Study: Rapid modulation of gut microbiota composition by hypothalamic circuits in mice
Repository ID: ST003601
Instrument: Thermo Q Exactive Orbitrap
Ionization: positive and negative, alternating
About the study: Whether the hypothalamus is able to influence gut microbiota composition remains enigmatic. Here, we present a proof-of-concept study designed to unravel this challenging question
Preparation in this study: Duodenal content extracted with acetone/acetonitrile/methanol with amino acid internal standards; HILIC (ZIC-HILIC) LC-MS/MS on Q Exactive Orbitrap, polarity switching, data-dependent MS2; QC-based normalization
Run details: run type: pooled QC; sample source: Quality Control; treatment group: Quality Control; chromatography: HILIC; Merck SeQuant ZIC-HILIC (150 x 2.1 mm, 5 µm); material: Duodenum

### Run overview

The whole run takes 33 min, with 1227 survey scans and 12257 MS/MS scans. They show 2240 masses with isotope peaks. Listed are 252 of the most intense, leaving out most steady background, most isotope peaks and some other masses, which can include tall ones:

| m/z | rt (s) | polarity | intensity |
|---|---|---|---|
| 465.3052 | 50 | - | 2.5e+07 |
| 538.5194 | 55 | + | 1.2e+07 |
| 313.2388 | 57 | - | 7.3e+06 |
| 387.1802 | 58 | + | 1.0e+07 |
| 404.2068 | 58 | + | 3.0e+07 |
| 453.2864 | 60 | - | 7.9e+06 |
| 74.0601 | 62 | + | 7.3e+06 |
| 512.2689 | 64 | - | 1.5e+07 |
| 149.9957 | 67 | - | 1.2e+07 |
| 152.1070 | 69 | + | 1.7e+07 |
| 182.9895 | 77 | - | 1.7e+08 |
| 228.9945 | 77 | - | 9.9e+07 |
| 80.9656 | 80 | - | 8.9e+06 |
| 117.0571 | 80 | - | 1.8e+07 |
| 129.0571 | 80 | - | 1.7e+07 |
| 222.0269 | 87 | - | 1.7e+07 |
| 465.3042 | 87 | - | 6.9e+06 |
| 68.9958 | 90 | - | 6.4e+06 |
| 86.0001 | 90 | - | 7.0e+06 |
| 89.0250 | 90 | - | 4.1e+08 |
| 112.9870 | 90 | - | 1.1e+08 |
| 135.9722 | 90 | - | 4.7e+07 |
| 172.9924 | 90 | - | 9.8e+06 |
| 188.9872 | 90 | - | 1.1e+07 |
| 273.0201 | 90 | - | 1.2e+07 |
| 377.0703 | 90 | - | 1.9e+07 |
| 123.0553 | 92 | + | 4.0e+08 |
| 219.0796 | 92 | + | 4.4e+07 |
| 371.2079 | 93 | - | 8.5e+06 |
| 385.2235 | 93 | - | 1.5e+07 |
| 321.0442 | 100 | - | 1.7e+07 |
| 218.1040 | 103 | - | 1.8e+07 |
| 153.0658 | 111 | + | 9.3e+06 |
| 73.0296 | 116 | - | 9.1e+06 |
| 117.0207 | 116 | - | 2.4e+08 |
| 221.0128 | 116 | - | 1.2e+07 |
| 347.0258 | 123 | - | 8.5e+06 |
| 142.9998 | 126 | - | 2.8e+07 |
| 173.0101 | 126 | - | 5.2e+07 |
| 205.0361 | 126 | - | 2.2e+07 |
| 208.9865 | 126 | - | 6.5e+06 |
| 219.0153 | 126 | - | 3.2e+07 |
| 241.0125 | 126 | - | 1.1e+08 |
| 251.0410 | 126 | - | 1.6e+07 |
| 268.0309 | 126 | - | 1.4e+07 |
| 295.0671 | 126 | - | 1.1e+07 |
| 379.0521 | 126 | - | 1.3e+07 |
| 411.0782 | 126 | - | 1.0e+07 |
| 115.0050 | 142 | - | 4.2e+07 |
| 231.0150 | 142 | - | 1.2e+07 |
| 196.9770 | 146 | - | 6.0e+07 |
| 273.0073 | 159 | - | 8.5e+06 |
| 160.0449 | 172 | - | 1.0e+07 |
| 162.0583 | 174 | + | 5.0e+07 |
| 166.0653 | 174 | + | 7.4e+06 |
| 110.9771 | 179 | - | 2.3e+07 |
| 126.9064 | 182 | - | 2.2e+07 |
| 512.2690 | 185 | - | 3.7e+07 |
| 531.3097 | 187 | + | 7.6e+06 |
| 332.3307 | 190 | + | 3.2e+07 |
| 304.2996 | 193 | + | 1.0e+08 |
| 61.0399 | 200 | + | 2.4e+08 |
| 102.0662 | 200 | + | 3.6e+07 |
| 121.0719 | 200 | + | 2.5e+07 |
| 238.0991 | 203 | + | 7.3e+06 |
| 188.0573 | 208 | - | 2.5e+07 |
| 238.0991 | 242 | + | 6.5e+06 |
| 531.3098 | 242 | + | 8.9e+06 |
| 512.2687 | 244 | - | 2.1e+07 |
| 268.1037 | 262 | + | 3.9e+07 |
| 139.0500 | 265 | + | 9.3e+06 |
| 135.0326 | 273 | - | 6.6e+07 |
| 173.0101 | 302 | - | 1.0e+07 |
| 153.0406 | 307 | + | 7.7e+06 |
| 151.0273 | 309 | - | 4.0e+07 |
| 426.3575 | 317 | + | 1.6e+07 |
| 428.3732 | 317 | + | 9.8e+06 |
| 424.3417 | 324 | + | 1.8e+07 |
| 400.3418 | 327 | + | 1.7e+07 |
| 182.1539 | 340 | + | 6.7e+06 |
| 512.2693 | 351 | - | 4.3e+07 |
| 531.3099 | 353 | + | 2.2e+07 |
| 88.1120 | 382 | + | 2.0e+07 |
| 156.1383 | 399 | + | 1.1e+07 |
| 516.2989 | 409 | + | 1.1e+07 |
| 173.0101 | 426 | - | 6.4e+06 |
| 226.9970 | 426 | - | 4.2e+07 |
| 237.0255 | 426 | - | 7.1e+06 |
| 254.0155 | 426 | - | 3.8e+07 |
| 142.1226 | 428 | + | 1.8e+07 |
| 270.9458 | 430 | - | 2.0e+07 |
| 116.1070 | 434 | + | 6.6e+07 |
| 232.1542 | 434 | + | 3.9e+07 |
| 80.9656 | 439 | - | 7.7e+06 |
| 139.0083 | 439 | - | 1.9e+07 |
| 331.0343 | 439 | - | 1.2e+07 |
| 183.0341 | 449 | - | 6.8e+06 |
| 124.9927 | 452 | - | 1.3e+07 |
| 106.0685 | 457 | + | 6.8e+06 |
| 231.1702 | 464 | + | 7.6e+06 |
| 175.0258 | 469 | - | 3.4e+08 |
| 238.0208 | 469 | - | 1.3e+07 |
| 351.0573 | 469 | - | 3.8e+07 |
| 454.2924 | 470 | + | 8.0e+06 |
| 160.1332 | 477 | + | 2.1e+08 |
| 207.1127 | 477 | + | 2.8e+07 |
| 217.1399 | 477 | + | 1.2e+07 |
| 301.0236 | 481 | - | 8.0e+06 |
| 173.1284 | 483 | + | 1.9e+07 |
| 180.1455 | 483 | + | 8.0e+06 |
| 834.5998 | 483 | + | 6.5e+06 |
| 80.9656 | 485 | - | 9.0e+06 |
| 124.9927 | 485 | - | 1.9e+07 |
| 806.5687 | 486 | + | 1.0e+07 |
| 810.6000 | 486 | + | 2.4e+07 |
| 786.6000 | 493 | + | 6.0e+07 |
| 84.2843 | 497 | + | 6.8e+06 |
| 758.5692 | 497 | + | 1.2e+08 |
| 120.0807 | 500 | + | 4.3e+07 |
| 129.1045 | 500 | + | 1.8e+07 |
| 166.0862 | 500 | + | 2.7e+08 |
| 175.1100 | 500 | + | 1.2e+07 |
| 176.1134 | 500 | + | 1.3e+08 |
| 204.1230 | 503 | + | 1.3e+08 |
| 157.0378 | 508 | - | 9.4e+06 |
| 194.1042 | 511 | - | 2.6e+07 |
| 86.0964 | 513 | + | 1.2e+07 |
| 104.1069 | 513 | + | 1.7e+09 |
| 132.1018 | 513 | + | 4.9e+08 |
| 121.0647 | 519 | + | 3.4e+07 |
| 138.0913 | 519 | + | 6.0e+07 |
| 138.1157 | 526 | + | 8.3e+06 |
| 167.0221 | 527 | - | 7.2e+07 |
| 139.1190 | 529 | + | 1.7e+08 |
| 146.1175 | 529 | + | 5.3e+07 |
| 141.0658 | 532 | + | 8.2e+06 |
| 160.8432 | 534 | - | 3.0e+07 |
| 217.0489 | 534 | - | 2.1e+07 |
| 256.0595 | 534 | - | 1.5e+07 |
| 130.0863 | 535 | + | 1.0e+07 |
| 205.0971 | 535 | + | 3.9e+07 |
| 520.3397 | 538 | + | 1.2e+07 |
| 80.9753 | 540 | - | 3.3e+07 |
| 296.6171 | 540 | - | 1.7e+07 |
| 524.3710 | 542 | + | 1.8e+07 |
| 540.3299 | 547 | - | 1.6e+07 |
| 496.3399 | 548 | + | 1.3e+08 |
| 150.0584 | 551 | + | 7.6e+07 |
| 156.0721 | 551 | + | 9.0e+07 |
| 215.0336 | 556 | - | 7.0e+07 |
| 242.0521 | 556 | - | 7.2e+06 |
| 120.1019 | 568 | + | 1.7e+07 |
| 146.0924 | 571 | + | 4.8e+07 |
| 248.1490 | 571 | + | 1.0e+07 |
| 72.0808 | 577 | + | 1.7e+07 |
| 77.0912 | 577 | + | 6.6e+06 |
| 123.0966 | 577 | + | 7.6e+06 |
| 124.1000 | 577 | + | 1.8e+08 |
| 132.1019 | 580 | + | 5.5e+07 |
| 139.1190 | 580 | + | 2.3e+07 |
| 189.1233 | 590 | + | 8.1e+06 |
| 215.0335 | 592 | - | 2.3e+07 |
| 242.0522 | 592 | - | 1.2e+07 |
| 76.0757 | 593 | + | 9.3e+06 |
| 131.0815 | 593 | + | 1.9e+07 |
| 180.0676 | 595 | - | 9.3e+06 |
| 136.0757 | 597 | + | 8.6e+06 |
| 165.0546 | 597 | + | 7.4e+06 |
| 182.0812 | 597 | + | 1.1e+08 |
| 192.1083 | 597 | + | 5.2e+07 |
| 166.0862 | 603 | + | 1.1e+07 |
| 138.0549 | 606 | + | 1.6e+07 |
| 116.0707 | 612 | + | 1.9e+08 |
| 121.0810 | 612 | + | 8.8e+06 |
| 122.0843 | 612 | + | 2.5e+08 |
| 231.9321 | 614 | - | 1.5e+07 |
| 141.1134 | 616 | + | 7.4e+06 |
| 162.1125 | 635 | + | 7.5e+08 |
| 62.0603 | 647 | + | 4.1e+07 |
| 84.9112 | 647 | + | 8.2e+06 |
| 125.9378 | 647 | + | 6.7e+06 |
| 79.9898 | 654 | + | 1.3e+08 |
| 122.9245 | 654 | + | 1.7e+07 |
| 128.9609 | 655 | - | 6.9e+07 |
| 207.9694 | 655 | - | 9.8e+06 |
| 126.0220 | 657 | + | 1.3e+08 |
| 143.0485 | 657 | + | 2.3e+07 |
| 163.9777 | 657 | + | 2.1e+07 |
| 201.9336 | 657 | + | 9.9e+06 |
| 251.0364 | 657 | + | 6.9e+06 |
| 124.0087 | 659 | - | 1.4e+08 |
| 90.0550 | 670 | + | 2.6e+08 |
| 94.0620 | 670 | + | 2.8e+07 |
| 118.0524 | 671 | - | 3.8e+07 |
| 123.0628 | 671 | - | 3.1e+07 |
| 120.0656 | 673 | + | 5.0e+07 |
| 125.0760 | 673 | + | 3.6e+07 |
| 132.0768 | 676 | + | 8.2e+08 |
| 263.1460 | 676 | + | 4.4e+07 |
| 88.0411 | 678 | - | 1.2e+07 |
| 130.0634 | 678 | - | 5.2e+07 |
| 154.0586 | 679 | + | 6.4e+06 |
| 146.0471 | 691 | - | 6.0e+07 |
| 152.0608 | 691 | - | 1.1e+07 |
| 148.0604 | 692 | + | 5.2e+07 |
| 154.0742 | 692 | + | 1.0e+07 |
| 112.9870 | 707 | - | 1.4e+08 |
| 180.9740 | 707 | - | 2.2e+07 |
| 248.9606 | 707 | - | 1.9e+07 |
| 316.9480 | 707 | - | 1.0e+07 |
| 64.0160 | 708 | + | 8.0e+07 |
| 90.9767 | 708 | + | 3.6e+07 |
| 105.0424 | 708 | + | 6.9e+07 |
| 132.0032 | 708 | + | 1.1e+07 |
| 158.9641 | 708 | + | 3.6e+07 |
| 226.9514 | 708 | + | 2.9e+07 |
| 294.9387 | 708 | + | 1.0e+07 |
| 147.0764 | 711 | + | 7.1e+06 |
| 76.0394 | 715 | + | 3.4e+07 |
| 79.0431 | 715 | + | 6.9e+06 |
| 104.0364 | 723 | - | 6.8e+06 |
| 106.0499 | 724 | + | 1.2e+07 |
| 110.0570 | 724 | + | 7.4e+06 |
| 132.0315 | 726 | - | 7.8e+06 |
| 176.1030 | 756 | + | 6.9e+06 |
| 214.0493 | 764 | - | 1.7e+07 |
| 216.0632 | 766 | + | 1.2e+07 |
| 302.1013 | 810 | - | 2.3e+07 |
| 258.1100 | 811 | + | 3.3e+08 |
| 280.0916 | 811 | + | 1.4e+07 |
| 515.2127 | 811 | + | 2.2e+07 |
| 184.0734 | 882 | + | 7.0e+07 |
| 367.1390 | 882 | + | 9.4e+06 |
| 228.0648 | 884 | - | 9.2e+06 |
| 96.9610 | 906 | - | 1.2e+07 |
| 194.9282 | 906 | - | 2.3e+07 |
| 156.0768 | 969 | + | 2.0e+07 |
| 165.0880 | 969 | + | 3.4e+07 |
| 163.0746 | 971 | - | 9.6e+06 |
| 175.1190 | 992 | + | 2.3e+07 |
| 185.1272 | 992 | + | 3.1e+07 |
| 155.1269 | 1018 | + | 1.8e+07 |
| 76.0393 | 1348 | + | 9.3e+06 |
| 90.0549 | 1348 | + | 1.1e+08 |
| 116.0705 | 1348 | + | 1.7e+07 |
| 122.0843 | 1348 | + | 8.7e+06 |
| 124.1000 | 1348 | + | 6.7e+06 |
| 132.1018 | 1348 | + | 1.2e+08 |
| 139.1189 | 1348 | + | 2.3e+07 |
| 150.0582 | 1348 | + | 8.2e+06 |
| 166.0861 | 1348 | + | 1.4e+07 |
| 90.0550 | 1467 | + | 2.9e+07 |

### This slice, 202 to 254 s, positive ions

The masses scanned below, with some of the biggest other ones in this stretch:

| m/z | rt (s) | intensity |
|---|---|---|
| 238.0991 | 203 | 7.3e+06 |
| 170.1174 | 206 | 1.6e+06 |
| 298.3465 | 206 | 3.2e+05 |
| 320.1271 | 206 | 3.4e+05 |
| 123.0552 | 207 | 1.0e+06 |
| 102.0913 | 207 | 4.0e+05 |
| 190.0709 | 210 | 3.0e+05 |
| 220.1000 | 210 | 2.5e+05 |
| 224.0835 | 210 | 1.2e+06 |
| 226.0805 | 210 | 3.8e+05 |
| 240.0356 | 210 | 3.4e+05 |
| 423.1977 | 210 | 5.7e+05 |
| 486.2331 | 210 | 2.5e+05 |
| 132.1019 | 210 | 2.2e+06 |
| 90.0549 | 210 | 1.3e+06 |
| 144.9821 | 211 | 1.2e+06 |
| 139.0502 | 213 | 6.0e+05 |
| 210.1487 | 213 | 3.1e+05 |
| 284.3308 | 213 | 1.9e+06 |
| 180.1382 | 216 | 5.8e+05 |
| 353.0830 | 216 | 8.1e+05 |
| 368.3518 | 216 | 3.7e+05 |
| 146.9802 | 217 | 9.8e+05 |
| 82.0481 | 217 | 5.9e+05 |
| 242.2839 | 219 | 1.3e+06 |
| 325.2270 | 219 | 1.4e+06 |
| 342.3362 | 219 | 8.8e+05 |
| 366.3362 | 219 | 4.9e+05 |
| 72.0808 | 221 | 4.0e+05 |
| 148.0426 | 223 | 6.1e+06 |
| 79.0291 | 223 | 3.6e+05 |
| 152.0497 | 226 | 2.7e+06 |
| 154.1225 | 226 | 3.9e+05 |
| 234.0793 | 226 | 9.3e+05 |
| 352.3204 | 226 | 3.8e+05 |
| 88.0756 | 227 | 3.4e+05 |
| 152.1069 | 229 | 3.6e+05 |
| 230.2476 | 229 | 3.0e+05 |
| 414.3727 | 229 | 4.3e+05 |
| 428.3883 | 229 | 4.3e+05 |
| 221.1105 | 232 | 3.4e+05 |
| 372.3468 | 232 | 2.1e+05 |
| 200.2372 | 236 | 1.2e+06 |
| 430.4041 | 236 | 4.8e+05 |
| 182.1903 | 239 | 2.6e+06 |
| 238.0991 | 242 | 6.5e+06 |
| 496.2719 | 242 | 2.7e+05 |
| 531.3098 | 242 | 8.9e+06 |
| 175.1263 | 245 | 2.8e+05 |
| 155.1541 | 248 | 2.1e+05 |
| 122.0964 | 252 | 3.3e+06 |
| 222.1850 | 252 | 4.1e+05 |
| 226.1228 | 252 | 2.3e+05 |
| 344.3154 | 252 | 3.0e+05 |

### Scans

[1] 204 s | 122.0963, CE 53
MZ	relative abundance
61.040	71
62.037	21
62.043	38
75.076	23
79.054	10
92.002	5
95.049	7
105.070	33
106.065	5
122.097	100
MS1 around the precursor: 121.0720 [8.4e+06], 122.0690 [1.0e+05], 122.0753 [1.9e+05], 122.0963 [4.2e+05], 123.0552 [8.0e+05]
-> Composition C8H12N+; not identified further. Much of the strong signal is not assigned to this ion. The spectrum may be mixed.

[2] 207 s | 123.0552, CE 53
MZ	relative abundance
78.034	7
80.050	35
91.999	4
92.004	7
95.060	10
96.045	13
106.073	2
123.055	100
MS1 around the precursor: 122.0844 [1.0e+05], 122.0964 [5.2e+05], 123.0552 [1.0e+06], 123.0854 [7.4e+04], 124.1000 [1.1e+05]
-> [M+H]+ of C6H6N2O; probably Nicotinamide, NC(=O)c1cccnc1 or a near isomer. Likely class: Pyridines and derivatives.
Peaks: 78.034 = C5H4N+ (CH3NO lost); 80.050 = C5H6N+ (HNCO lost); 95.060 = C5H7N2+ (CO lost); 96.045 = C5H6NO+ (HCN lost); 123.055 = precursor
Possible structures for C6H6N2O [M+H]+ (probability): 0.45 Nicotinamide, NC(=O)c1cccnc1; 0.55 not listed

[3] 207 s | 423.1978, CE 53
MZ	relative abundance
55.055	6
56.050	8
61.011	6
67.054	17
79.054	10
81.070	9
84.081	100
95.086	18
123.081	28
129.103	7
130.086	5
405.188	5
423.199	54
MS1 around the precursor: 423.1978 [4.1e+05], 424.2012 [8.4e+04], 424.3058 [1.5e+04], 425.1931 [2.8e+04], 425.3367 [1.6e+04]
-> C18H35N2O5S2+; most likely C18H34N2O5S2 as [M+H]+. No structure assigned. Likely class: Carboxylic acids and derivatives. This scan alone may not settle the call.
Peaks: 55.055 = C4H7+; 56.050 = C3H6N+; 61.011 = C2H5S+; 67.054 = C5H7+; 79.054 = C6H7+; 81.070 = C6H9+; 84.081 = C5H10N+; 95.086 = C7H11+; 123.081 = C8H11O+; 129.103 = C6H13N2O+; 130.086 = C6H12NO2+; 405.188 = C18H33N2O4S2+ (H2O lost); 423.199 = precursor

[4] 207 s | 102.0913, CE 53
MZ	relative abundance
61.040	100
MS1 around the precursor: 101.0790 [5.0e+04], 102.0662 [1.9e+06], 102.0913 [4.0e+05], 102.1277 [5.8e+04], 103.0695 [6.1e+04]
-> Ion formula probably C5H12NO+. Much of the strong signal is not assigned to this ion. The spectrum may be mixed.

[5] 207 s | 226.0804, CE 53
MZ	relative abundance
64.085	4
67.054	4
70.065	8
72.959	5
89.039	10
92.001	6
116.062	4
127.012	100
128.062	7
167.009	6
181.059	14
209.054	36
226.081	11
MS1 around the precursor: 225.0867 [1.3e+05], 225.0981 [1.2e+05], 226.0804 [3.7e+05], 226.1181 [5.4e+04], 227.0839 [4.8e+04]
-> Composition C12H15ClNO+; not identified further. What was isolated is the M+2 isotope of that ion.

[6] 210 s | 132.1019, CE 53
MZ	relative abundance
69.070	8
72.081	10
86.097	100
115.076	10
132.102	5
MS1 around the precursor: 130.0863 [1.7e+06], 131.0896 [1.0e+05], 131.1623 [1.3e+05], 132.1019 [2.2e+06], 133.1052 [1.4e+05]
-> [M+H]+ of C6H13NO2; a weak lead is Leucine, CC(C)CC(N)C(=O)O or something close to it. Likely class: Carboxylic acids and derivatives.
Peaks: 69.070 = C5H9+ (CH5NO2 lost); 72.081 = C4H10N+ (C2H4O2 lost); 86.097 = C5H12N+ (CH2O2 lost); 115.076 = C6H11O2+ (NH3 lost); 132.102 = precursor
Possible structures for C6H13NO2 [M+H]+ (probability): 0.28 Leucine, CC(C)CC(N)C(=O)O; 0.09 Isoleucine, CCC(C)C(N)C(=O)O; 0.63 not listed

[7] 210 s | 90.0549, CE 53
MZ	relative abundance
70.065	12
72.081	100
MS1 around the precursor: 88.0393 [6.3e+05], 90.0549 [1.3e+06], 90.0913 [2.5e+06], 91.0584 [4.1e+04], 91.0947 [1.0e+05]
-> Composition C3H8NO2+; not identified further. Much of the strong signal is not assigned to this ion. The spectrum may be mixed.

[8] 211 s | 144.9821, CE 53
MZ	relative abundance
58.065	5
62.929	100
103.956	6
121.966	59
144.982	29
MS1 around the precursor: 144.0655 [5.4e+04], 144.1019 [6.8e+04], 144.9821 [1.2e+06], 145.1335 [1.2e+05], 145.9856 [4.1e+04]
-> Reads as inorganic or metal-containing ion.

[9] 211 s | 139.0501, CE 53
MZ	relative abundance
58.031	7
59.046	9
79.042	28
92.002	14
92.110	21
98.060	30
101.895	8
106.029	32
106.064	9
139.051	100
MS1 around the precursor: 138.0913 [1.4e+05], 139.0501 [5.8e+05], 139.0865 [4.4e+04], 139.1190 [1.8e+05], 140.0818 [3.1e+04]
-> Ion formula probably C6H7N2O2+. The call may need more than this one scan.

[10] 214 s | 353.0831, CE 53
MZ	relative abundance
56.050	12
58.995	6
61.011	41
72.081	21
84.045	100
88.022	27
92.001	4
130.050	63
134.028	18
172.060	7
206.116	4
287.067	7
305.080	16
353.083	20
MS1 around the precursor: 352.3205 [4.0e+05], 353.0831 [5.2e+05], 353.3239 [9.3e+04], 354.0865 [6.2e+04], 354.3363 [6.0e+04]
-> C12H21N2O6S2+; most likely C12H20N2O6S2 as [M+H]+. No structure assigned. Likely class: Carboxylic acids and derivatives.
Peaks: 56.050 = C3H6N+; 58.995 = C2H3S+; 61.011 = C2H5S+; 72.081 = C4H10N+; 84.045 = C4H6NO+; 88.022 = C3H6NS+; 130.050 = C5H8NO3+; 134.028 = C4H8NO2S+; 172.060 = C7H10NO4+; 305.080 = C11H17N2O6S+ (CH4S lost); 353.083 = precursor
Possible structures for C12H20N2O6S2 [M+H]+ (probability): 0.17 CSCSCC(NC(=O)CCC(NC(C)=O)C(=O)O)C(=O)O (in silico); 0.83 not listed

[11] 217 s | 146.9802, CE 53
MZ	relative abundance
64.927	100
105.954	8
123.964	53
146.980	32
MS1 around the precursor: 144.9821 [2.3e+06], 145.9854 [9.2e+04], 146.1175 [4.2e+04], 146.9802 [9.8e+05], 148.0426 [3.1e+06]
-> Reads as inorganic or metal-containing ion.

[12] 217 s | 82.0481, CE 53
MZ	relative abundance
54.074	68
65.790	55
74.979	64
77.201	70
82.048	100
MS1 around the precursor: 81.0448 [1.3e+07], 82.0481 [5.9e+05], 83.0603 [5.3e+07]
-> Composition C4H5N2+; not identified further. What was isolated is the M+1 isotope of that ion.

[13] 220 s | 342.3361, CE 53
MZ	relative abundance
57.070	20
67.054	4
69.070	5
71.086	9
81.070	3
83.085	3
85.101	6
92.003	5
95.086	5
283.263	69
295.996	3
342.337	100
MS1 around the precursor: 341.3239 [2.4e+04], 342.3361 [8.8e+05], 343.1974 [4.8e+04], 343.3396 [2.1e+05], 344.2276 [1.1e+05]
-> [M]+ of C21H44NO2; probably hexadecanoylcholine, CCCCCCCCCCCCCCCC(=O)OCC[N+](C)(C)C or a near isomer. Likely class: Organonitrogen compounds.
Peaks: 57.070 = C4H9+; 67.054 = C5H7+; 69.070 = C5H9+; 71.086 = C5H11+; 81.070 = C6H9+; 83.085 = C6H11+; 85.101 = C6H13+; 95.086 = C7H11+; 283.263 = C18H35O2+ (C3H9N lost); 342.337 = precursor

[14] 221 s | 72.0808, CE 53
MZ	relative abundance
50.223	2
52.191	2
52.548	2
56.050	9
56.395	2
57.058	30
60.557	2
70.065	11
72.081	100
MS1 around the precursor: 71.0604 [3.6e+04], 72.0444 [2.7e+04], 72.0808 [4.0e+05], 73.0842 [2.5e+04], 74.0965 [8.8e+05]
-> Composition C4H10N+; not identified further.
Peaks: 56.050 = C3H6N+ (CH4 lost); 72.081 = precursor

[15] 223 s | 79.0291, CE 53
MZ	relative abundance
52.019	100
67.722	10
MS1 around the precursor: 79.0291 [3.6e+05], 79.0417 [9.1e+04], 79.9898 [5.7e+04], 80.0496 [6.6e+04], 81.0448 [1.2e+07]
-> C4H3N2+; most likely C4H2N2 as [M+H]+. No structure assigned. This scan alone may not settle the call.
Peaks: 52.019 = C3H2N+ (HCN lost)

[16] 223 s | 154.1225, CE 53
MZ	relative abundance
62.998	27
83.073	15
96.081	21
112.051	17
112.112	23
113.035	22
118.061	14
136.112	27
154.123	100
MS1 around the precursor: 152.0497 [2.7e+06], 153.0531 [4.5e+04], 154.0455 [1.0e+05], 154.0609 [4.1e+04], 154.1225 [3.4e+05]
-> C9H16NO+; most likely C9H15NO as [M+H]+. No structure assigned.
Peaks: 96.081 = C6H10N+ (C3H6O lost); 112.112 = C7H14N+ (C2H2O lost); 136.112 = C9H14N+ (H2O lost); 154.123 = precursor
Possible structures for C9H15NO [M+H]+ (probability): 0.46 Pseudopelletierine, CN1C2CCCC1CC(=O)C2; 0.08 1,8-dimethyl-8-azabicyclo[3.2.1]octan-3-one, CN1C2CCC1(C)CC(=O)C2; 0.04 1-methyl-2,3,5,6,7,7a-hexahydroindol-6-ol, CN1CCC2=CCC(O)CC21; 0.42 not listed

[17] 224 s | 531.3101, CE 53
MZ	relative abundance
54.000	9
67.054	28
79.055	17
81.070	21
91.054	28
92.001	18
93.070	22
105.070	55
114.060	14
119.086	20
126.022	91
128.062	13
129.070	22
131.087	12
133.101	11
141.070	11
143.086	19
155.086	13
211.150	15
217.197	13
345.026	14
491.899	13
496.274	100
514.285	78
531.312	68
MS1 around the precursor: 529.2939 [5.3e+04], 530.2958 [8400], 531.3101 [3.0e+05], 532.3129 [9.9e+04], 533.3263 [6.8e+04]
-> Neutral losses: NH3 to 514.285, H2O + NH3 to 496.274.

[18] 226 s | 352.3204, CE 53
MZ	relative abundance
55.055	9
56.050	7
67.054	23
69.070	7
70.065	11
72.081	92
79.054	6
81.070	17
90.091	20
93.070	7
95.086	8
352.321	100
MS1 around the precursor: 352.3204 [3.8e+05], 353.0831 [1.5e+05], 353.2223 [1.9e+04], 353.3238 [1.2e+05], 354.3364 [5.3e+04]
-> [M+H]+ of C22H41NO2; a weak lead is 2-(dimethylamino)ethyl (9Z,12Z)-octadeca-9,12-dienoate, CCCCCC=CCC=CCCCCCCCC(=O)OCCN(C)C or something close to it. Likely class: Fatty Acyls.
Peaks: 55.055 = C4H7+; 56.050 = C3H6N+; 67.054 = C5H7+; 69.070 = C5H9+; 70.065 = C4H8N+; 72.081 = C4H10N+; 79.054 = C6H7+; 81.070 = C6H9+; 90.091 = C4H12NO+; 93.070 = C7H9+; 95.086 = C7H11+; 352.321 = precursor

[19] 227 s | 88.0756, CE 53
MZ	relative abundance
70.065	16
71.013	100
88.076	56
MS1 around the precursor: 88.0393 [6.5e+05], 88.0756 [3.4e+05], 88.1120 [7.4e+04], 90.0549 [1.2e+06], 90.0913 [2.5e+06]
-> C4H10NO+; most likely C4H9NO as [M+H]+. No structure assigned. Much of the strong signal is not assigned to this ion. The spectrum may be mixed.

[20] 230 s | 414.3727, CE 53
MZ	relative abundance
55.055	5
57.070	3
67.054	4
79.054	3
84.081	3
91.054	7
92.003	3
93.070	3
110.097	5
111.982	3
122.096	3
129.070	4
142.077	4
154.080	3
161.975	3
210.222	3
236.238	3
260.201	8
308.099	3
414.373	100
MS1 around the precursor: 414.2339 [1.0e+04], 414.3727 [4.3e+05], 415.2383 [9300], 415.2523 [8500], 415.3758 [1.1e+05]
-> Ion formula probably C28H48NO+.
Peaks: 55.055 = C4H7+; 57.070 = C4H9+; 67.054 = C5H7+; 79.054 = C6H7+; 84.081 = C5H10N+; 91.054 = C7H7+; 93.070 = C7H9+; 110.097 = C7H12N+; 122.096 = C8H12N+; 129.070 = C10H9+; 142.077 = C11H10+•; 210.222 = C14H28N+; 236.238 = C16H30N+; 260.201 = C17H26NO+; 414.373 = precursor

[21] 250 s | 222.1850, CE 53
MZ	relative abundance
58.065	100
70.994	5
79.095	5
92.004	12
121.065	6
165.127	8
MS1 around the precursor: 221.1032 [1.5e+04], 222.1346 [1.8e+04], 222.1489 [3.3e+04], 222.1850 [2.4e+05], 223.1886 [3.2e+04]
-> Composition C14H24NO+; not identified further.
Peaks: 58.065 = C3H8N+; 121.065 = C8H9O+; 165.127 = C11H17O+ (C3H7N lost)

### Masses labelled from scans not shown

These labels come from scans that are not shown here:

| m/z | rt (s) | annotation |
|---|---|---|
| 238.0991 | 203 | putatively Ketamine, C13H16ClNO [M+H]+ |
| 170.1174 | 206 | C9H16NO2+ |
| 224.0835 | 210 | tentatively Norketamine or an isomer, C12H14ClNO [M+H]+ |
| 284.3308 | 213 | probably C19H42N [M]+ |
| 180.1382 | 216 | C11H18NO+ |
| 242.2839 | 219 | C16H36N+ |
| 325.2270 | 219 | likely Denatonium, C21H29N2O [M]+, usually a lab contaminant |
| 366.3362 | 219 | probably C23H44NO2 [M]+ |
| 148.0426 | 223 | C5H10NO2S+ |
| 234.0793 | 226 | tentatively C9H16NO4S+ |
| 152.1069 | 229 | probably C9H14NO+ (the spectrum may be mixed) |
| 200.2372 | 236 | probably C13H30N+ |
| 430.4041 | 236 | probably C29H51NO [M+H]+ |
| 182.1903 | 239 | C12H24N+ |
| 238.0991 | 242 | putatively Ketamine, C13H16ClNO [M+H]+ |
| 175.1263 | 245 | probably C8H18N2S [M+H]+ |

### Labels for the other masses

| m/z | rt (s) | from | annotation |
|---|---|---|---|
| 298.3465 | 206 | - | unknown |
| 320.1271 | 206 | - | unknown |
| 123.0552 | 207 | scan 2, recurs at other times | likely Nicotinamide or an isomer, C6H6N2O [M+H]+ (perhaps background, or a peak's tail) |
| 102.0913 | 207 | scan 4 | tentatively C5H12NO+ (the spectrum may be mixed) |
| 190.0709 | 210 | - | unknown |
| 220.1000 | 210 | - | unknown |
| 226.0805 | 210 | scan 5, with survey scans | probably an isotope peak of 224.0835 |
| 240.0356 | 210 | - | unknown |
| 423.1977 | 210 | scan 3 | probably C18H34N2O5S2 [M+H]+ |
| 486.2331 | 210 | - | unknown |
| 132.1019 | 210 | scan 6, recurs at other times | tentatively Leucine or an isomer, C6H13NO2 [M+H]+ (perhaps background, or a peak's tail) |
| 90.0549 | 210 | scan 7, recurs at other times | probably C3H8NO2+ (the spectrum may be mixed) (perhaps background, or a peak's tail) |
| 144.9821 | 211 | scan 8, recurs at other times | probably an inorganic or metal-containing ion (perhaps background, or a peak's tail) |
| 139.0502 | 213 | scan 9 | tentatively C6H7N2O2+ |
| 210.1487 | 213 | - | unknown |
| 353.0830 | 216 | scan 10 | probably C12H20N2O6S2 [M+H]+ |
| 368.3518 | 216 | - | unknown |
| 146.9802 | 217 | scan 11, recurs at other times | probably an inorganic or metal-containing ion (perhaps background, or a peak's tail) |
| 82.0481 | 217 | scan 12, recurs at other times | perhaps an isotope peak of C4H5N2+ (perhaps background, or a peak's tail) |
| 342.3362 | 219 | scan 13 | likely hexadecanoylcholine or an isomer, C21H44NO2 [M]+ |
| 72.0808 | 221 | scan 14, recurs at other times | C4H10N+ (perhaps background, or a peak's tail) |
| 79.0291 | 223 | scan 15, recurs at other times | probably C4H2N2 [M+H]+ (perhaps background, or a peak's tail) |
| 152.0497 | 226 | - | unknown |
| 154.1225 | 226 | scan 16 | probably C9H15NO [M+H]+ |
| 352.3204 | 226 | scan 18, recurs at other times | tentatively 2-(dimethylamino)ethyl (9Z,12Z)-octadeca-9,12-dienoate or an isomer, C22H41NO2 [M+H]+ (perhaps background, or a peak's tail) |
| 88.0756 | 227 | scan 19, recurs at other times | probably C4H9NO [M+H]+ (the spectrum may be mixed) (perhaps background, or a peak's tail) |
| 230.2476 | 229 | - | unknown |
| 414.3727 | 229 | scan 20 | tentatively C28H48NO+ |
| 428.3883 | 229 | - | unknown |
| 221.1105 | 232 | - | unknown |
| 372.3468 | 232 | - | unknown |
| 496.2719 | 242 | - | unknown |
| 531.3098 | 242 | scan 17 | unknown |
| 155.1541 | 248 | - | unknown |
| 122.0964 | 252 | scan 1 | probably C8H12N+ (the spectrum may be mixed) |
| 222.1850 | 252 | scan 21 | C14H24NO+ |
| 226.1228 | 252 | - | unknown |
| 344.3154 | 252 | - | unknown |